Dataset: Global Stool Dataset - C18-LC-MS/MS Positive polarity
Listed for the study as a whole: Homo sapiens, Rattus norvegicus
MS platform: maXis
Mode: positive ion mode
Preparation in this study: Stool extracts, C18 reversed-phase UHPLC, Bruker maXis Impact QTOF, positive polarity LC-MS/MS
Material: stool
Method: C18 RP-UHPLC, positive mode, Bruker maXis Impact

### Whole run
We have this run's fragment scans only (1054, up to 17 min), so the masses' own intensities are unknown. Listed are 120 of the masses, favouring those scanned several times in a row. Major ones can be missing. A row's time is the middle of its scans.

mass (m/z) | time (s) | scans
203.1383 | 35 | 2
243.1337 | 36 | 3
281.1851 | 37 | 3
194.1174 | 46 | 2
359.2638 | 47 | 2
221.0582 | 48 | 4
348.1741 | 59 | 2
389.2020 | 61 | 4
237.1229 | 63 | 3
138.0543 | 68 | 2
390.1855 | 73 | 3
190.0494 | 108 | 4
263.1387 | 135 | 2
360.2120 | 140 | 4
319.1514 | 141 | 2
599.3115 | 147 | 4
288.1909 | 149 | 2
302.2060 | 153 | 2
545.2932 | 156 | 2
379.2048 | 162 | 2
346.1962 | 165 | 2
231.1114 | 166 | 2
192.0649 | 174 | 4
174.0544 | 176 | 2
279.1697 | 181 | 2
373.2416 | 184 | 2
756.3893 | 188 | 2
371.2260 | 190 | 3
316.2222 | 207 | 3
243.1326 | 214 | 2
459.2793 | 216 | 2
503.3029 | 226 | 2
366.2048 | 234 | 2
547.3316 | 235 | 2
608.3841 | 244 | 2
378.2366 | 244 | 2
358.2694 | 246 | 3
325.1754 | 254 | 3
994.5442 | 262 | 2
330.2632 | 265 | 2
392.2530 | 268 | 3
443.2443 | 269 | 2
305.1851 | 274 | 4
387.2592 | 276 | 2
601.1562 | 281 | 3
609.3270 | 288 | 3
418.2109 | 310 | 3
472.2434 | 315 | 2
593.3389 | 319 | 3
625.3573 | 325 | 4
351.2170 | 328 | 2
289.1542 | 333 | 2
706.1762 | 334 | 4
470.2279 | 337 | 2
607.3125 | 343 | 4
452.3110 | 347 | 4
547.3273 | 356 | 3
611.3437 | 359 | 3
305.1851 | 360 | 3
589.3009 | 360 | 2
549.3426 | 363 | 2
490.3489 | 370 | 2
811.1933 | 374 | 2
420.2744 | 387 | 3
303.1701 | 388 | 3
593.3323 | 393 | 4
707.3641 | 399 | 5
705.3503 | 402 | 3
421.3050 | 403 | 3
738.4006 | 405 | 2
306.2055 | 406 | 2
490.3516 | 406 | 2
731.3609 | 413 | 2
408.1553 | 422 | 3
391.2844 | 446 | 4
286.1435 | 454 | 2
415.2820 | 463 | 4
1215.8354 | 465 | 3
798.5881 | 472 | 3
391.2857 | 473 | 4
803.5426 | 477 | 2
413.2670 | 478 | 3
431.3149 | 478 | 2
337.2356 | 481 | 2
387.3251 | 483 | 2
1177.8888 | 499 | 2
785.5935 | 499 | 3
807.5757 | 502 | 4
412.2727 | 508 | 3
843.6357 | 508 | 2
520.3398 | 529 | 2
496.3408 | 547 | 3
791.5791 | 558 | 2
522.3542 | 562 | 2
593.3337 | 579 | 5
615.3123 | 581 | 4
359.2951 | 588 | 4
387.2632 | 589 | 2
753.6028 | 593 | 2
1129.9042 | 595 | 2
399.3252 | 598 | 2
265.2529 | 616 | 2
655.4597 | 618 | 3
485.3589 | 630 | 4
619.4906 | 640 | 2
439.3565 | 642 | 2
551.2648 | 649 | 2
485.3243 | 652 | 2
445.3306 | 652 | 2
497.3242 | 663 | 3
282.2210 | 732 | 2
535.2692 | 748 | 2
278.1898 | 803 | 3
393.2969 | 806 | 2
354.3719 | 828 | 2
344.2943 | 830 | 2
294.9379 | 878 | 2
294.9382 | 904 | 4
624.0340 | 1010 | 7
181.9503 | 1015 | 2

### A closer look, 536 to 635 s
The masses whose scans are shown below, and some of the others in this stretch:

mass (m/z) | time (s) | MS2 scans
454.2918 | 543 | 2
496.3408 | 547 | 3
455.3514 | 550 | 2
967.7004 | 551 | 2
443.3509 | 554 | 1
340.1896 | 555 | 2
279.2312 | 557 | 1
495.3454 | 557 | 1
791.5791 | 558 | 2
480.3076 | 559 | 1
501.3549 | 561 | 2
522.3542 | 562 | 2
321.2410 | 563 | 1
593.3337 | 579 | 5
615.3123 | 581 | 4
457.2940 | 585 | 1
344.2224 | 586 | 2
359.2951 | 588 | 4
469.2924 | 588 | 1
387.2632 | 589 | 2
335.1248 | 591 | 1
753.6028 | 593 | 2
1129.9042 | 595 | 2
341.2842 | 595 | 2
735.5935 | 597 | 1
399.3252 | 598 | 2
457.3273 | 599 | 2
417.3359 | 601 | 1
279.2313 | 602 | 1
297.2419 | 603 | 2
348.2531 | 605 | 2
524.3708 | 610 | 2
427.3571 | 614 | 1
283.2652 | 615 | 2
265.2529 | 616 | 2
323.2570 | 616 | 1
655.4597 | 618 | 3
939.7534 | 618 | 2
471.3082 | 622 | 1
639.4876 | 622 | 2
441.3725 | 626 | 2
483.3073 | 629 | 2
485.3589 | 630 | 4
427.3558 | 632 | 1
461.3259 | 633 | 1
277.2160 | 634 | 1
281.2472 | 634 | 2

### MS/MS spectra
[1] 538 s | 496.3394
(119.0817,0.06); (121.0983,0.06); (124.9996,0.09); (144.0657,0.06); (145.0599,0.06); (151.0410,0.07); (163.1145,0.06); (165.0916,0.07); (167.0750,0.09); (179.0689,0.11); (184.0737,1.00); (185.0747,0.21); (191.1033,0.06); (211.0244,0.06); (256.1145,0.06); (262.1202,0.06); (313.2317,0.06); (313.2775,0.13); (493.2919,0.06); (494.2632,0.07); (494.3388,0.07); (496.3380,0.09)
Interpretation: The ion is C24H51NO7P+.
Peaks: 124.9996: C2H6O4P+; 144.0657: C6H10NO3+; 179.0689: C10H11O3+; 184.0737: C5H15NO4P+; 262.1202: C11H21NO4P+; 496.3380: precursor

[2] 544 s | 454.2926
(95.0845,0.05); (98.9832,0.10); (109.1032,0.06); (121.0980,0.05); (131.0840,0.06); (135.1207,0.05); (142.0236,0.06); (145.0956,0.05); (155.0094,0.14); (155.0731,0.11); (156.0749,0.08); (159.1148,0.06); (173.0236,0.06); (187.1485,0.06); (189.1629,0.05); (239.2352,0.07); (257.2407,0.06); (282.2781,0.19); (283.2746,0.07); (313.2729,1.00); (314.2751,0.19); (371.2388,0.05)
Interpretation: LPE 16:0, C21H44NO7P, [M+H]+; lysophosphatidylethanolamine by its class-specific fragments.
Peaks: 95.0845: C7H11+; 98.9832: H4O4P+; 155.0094: C3H8O5P+; 155.0731: C11H9N+•; 187.1485: C14H19+; 189.1629: C14H21+; 239.2352: C16H31O+; 282.2781: C18H36NO+ loss of C3H9O6P; 313.2729: C19H37O3+ loss of C2H8NO4P

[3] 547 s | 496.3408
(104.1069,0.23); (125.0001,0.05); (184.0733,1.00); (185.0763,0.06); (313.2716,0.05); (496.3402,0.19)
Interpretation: [M+H]+ of LPC 16:0, C24H50NO7P (rule-based lipid annotation). The spectrum gives chain length, not branching or attachment site.
Peaks: 104.1069: C5H14NO+; 125.0001: C2H6O4P+; 184.0733: C5H15NO4P+; 313.2716: C19H37O3+ loss of C5H14NO4P; 496.3402: precursor

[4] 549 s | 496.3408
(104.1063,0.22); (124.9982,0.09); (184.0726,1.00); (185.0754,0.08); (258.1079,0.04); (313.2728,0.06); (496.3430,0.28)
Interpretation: Fragments are those of a lysophosphatidylcholine. Mass fits LPC 16:0, C24H50NO7P, as [M+H]+.
Peaks: 104.1063: C5H14NO+; 184.0726: C5H15NO4P+; 258.1079: C8H21NO6P+; 313.2728: C19H37O3+ loss of C5H14NO4P; 496.3430: precursor

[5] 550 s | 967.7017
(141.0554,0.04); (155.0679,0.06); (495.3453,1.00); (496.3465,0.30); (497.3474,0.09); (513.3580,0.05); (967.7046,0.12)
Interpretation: The ion is C60H96NaO8+.
Peaks: 155.0679: C6H12NaO3+; 513.3580: C32H49O5+; 967.7046: precursor

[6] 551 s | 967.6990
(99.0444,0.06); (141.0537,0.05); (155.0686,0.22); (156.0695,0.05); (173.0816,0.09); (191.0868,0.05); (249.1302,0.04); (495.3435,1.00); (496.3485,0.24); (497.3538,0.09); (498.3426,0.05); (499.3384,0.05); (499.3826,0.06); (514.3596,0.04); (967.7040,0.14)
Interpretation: The ion is C60H96NaO8+. A better scan would help confirm this.
Peaks: 99.0444: C5H7O2+; 141.0537: C7H9O3+; 967.7040: precursor

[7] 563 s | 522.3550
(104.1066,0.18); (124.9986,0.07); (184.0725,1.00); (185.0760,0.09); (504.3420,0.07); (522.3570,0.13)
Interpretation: [M+H]+ of LPC 18:1, C26H52NO7P (rule-based lipid annotation).
Peaks: 104.1066: C5H14NO+; 124.9986: C2H6O4P+; 184.0725: C5H15NO4P+; 504.3420: C26H51NO6P+ loss of H2O; 522.3570: precursor

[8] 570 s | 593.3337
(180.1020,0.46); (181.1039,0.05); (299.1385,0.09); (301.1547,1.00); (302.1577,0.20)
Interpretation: The ion is C33H45N4O6+.
Peaks: 180.1020: C10H14NO2+; 299.1385: C17H19N2O3+; 301.1547: C17H21N2O3+

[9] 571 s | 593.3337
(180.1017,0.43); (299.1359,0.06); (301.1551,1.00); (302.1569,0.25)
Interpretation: The ion is C33H45N4O6+.
Peaks: 180.1017: C10H14NO2+; 301.1551: C17H21N2O3+

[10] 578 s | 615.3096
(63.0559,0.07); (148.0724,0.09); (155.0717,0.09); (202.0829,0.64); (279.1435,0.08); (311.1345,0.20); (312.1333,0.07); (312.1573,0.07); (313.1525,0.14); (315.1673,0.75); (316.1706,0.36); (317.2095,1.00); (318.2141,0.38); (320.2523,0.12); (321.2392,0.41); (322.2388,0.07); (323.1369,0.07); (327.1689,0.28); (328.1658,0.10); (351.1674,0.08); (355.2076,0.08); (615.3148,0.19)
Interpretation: Ranked ion formulas (unconfirmed): C33H47N2O7S+ 0.09.

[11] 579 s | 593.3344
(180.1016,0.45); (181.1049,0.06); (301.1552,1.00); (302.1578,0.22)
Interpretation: The ion is C33H45N4O6+.
Peaks: 180.1016: C10H14NO2+; 301.1552: C17H21N2O3+

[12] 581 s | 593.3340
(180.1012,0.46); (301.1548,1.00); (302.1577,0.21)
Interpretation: The ion is C33H45N4O6+. Likely class: Tetrapyrroles and derivatives.
Peaks: 180.1012: C10H14NO2+; 301.1548: C17H21N2O3+

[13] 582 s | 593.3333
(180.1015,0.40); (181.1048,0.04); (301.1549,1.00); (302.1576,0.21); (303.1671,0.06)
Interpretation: The ion is C33H45N4O6+.
Peaks: 180.1015: C10H14NO2+; 301.1549: C17H21N2O3+

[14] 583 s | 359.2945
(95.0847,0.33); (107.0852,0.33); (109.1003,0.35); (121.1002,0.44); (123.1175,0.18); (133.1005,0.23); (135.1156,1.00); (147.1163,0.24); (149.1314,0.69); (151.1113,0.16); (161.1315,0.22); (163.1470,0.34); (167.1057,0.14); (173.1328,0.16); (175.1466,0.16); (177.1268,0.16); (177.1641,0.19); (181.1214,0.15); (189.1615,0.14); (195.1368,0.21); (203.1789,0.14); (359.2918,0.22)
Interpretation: [M+H-H2O]+ of Lithocholic acid (C24H40O3); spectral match. CC(CCC(=O)O)C1CCC2C3CCC4CC(O)CCC4(C)C3CCC12C.
Peaks: 95.0847: C7H11+; 107.0852: C8H11+; 109.1003: C8H13+; 121.1002: C9H13+; 133.1005: C10H13+; 135.1156: C10H15+; 147.1163: C11H15+; 149.1314: C11H17+; 151.1113: C10H15O+; 161.1315: C12H17+ loss of C12H22O2; 163.1470: C12H19+ loss of C12H20O2; 167.1057: C10H15O2+ loss of C14H24; 173.1328: C13H17+ loss of C11H22O2; 175.1466: C13H19+ loss of C11H20O2; 177.1268: C12H17O+ loss of C12H22O; 177.1641: C13H21+ loss of C11H18O2; 181.1214: C11H17O2+ loss of C13H22; 195.1368: C12H19O2+ loss of C12H20; 203.1789: C15H23+ loss of C9H16O2; 359.2918: precursor

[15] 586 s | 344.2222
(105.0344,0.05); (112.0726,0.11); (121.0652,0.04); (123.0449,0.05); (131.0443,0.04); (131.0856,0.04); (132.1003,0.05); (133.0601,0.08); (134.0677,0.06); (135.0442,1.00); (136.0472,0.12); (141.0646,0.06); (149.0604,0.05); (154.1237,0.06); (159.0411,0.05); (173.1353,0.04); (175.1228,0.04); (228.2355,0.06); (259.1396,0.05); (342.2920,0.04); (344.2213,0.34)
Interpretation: The ion is C21H30NO3+.
Peaks: 121.0652: C8H9O+; 131.0856: C10H11+; 135.0442: C8H7O2+; 344.2213: precursor

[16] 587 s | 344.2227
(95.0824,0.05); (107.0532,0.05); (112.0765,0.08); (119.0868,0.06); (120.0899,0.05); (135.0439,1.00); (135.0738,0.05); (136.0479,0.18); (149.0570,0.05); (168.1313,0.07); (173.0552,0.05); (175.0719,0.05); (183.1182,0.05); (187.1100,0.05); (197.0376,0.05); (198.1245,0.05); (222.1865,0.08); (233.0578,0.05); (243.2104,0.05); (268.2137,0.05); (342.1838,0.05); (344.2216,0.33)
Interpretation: The ion is C21H30NO3+. Likely class: Benzodioxoles.
Peaks: 135.0439: C8H7O2+; 243.2104: C18H27+ loss of C3H3NO3; 344.2216: precursor

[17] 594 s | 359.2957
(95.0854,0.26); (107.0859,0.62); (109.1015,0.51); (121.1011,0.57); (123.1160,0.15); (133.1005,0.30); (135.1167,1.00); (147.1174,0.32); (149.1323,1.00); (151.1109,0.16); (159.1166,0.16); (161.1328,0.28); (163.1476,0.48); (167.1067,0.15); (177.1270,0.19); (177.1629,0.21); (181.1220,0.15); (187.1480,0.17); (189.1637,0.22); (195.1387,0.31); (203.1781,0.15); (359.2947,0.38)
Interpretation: The ion is C24H39O2+. Likely class: Steroids and steroid derivatives.
Peaks: 95.0854: C7H11+; 107.0859: C8H11+; 109.1015: C8H13+; 121.1011: C9H13+; 123.1160: C9H15+; 133.1005: C10H13+; 135.1167: C10H15+; 149.1323: C11H17+; 151.1109: C10H15O+; 159.1166: C12H15+; 161.1328: C12H17+ loss of C12H22O2; 163.1476: C12H19+ loss of C12H20O2; 167.1067: C10H15O2+ loss of C14H24; 177.1270: C12H17O+ loss of C12H22O; 177.1629: C13H21+ loss of C11H18O2; 181.1220: C11H17O2+ loss of C13H22; 187.1480: C14H19+ loss of C10H20O2; 189.1637: C14H21+ loss of C10H18O2; 203.1781: C15H23+ loss of C9H16O2; 359.2947: precursor

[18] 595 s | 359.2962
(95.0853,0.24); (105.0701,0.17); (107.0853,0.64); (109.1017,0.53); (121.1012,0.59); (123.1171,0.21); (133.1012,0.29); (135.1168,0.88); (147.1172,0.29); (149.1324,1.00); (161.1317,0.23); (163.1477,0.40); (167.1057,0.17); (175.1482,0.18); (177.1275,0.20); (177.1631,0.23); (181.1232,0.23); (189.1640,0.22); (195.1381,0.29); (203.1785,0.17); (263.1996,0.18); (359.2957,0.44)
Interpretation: The ion is C24H39O2+.
Peaks: 95.0853: C7H11+; 105.0701: C8H9+; 107.0853: C8H11+; 109.1017: C8H13+; 121.1012: C9H13+; 123.1171: C9H15+; 133.1012: C10H13+; 135.1168: C10H15+; 147.1172: C11H15+; 149.1324: C11H17+; 161.1317: C12H17+ loss of C12H22O2; 163.1477: C12H19+ loss of C12H20O2; 167.1057: C10H15O2+ loss of C14H24; 175.1482: C13H19+ loss of C11H20O2; 177.1275: C12H17O+ loss of C12H22O; 177.1631: C13H21+ loss of C11H18O2; 189.1640: C14H21+ loss of C10H18O2; 195.1381: C12H19O2+ loss of C12H20; 203.1785: C15H23+ loss of C9H16O2; 263.1996: C17H27O2+ loss of C7H12; 359.2957: precursor

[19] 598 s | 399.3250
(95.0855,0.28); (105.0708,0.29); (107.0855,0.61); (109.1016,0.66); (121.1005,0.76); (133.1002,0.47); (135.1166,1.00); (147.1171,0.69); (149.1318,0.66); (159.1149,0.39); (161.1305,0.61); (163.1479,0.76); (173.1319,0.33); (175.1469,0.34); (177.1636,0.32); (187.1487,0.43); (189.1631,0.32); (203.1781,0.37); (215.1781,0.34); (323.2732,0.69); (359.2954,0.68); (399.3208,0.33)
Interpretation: The ion is C27H43O2+.
Peaks: 95.0855: C7H11+; 107.0855: C8H11+; 109.1016: C8H13+; 121.1005: C9H13+; 133.1002: C10H13+; 135.1166: C10H15+; 147.1171: C11H15+; 149.1318: C11H17+; 163.1479: C12H19+; 173.1319: C13H17+; 175.1469: C13H19+; 177.1636: C13H21+; 189.1631: C14H21+; 203.1781: C15H23+ loss of C12H20O2; 215.1781: C16H23+ loss of C11H20O2; 323.2732: C24H35+ loss of C3H8O2; 399.3208: precursor

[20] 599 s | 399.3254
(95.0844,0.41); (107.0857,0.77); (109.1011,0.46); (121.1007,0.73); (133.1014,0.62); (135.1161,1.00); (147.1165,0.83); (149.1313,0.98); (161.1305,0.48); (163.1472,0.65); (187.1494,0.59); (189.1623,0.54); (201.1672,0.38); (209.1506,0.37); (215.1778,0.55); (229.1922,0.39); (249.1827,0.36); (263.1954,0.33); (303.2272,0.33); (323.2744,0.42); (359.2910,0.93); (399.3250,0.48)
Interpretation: The ion is C27H43O2+. Likely class: Steroids and steroid derivatives.
Peaks: 95.0844: C7H11+; 107.0857: C8H11+; 109.1011: C8H13+; 121.1007: C9H13+; 133.1014: C10H13+; 135.1161: C10H15+; 147.1165: C11H15+; 149.1313: C11H17+; 163.1472: C12H19+; 189.1623: C14H21+; 215.1778: C16H23+ loss of C11H20O2; 249.1827: C16H25O2+ loss of C11H18; 399.3250: precursor

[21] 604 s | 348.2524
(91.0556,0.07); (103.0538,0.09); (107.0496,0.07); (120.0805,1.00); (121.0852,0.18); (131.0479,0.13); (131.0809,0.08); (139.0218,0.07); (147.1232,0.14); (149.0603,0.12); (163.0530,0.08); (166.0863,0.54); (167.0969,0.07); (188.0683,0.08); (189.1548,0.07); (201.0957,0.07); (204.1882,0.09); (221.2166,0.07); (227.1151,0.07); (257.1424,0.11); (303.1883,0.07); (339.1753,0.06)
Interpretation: The ion is C21H34NO3+.
Peaks: 103.0538: C8H7+; 107.0496: C7H7O+; 120.0805: C8H10N+; 131.0479: C9H7O+; 163.0530: C13H7+; 166.0863: C9H12NO2+ loss of C12H22O

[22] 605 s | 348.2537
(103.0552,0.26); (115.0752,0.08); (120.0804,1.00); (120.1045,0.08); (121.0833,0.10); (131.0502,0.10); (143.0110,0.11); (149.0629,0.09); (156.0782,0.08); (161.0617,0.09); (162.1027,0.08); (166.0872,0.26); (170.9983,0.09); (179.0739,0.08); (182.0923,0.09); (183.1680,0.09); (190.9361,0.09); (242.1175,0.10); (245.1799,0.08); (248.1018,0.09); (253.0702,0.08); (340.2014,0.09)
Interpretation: The ion is C21H34NO3+.
Peaks: 115.0752: C6H11O2+; 120.0804: C8H10N+

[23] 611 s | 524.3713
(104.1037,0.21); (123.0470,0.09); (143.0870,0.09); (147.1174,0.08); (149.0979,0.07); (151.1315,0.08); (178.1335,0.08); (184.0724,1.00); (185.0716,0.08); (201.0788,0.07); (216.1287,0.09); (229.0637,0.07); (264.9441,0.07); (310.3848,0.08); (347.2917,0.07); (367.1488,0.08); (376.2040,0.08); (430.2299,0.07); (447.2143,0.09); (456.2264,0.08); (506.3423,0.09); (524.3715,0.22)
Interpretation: The ion is C26H55NO7P+. Likely class: Glycerophospholipids.
Peaks: 184.0724: C5H15NO4P+; 347.2917: C23H39O2+; 524.3715: precursor

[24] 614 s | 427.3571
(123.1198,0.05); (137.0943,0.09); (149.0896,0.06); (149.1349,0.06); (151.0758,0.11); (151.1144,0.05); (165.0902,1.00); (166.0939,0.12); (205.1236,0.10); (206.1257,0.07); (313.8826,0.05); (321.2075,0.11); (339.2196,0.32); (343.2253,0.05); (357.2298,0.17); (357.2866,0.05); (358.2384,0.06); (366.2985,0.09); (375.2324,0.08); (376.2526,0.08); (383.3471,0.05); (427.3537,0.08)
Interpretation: The ion is C29H47O2+. Likely class: Prenol lipids.
Peaks: 151.0758: C9H11O2+; 165.0902: C10H13O2+; 427.3537: precursor
Possible structures for C29H46O2 [M+H]+ (probability): CC(C)=CCCC(C)=CCCC(C)CCCC1(C)CCc2c(C)c(O)c(C)c(C)c2O1 0.11; Cc1c(C)c2c(c(C)c1O)CCC(C)(CCCC(C)CC=CC(C)C=CCC(C)C)O2 0.06; CC(C)=CCCC(C)CCCC(C)=CCCC1(C)CCc2c(C)c(O)c(C)c(C)c2O1 (in silico) 0.04; other 0.79

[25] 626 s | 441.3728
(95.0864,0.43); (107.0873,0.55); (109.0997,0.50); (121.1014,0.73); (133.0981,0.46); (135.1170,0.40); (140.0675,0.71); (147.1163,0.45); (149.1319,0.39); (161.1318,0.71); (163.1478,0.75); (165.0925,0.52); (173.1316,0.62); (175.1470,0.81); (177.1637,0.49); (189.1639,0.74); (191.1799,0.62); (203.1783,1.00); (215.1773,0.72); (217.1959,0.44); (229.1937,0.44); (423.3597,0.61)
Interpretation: The ion is C30H49O2+.
Peaks: 121.1014: C9H13+; 135.1170: C10H15+; 147.1163: C11H15+; 149.1319: C11H17+; 161.1318: C12H17+; 163.1478: C12H19+; 173.1316: C13H17+; 175.1470: C13H19+; 177.1637: C13H21+; 189.1639: C14H21+; 203.1783: C15H23+; 229.1937: C17H25+; 423.3597: C30H47O+ loss of H2O

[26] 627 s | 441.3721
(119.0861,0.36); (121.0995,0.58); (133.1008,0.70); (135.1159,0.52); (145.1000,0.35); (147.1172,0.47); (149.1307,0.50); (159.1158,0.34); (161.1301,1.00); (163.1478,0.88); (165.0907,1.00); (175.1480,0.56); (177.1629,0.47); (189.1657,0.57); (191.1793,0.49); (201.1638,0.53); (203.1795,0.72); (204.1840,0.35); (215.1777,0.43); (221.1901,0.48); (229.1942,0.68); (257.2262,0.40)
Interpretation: The ion is C30H49O2+.
Peaks: 133.1008: C10H13+; 135.1159: C10H15+; 145.1000: C11H13+; 147.1172: C11H15+; 159.1158: C12H15+; 163.1478: C12H19+; 165.0907: C10H13O2+; 175.1480: C13H19+; 177.1629: C13H21+; 191.1793: C14H23+; 201.1638: C15H21+; 203.1795: C15H23+; 215.1777: C16H23+; 221.1901: C15H25O+; 229.1942: C17H25+; 257.2262: C19H29+ loss of C11H20O2

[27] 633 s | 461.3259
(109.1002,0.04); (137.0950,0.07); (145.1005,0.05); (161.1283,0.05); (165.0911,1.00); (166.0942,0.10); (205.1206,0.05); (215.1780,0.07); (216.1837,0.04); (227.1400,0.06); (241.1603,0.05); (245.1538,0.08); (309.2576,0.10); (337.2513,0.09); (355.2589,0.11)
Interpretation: Best ion formula, uncertain: C28H45O5+.
Peaks: 109.1002: C8H13+; 137.0950: C9H13O+; 145.1005: C11H13+; 165.0911: C10H13O2+; 205.1206: C13H17O2+; 215.1780: C16H23+; 245.1538: C16H21O2+; 309.2576: C23H33+ loss of C5H12O5

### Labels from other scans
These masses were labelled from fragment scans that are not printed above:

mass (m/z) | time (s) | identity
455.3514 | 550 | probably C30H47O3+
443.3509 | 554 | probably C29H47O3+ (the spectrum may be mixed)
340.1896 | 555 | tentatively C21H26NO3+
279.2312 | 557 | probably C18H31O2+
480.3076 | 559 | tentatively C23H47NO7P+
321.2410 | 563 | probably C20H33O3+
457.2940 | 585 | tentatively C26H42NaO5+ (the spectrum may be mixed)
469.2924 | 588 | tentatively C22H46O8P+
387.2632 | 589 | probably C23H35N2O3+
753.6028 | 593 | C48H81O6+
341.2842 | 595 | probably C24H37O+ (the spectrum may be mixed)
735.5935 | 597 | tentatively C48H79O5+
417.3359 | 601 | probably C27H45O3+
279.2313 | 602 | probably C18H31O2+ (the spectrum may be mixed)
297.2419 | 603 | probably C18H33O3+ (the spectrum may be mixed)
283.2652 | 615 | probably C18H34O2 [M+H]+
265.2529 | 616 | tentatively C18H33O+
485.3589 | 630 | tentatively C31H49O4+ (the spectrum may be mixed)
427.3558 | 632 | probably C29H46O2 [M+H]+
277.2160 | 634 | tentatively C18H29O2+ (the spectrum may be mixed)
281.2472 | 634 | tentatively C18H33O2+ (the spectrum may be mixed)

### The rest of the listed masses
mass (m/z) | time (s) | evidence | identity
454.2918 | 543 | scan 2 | LPE 16:0, C21H44NO7P [M+H]+
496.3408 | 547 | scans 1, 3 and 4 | LPC 16:0, C24H50NO7P [M+H]+
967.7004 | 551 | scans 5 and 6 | C60H96NaO8+
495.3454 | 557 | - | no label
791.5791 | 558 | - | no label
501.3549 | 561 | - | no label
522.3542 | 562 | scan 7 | LPC 18:1, C26H52NO7P [M+H]+
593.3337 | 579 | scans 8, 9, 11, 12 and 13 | C33H45N4O6+
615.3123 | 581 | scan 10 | no label
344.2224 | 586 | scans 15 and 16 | C21H30NO3+
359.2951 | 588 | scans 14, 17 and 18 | putatively Lithocholic acid, C24H40O3 [M+H-H2O]+
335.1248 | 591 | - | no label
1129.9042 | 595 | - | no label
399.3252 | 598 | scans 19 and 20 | C27H43O2+
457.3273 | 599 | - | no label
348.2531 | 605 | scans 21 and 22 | C21H34NO3+
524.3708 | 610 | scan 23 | C26H55NO7P+
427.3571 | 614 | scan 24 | C29H47O2+
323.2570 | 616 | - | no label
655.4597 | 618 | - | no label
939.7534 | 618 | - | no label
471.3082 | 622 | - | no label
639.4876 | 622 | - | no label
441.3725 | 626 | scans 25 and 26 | C30H49O2+
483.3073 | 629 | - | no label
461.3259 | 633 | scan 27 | tentatively C28H45O5+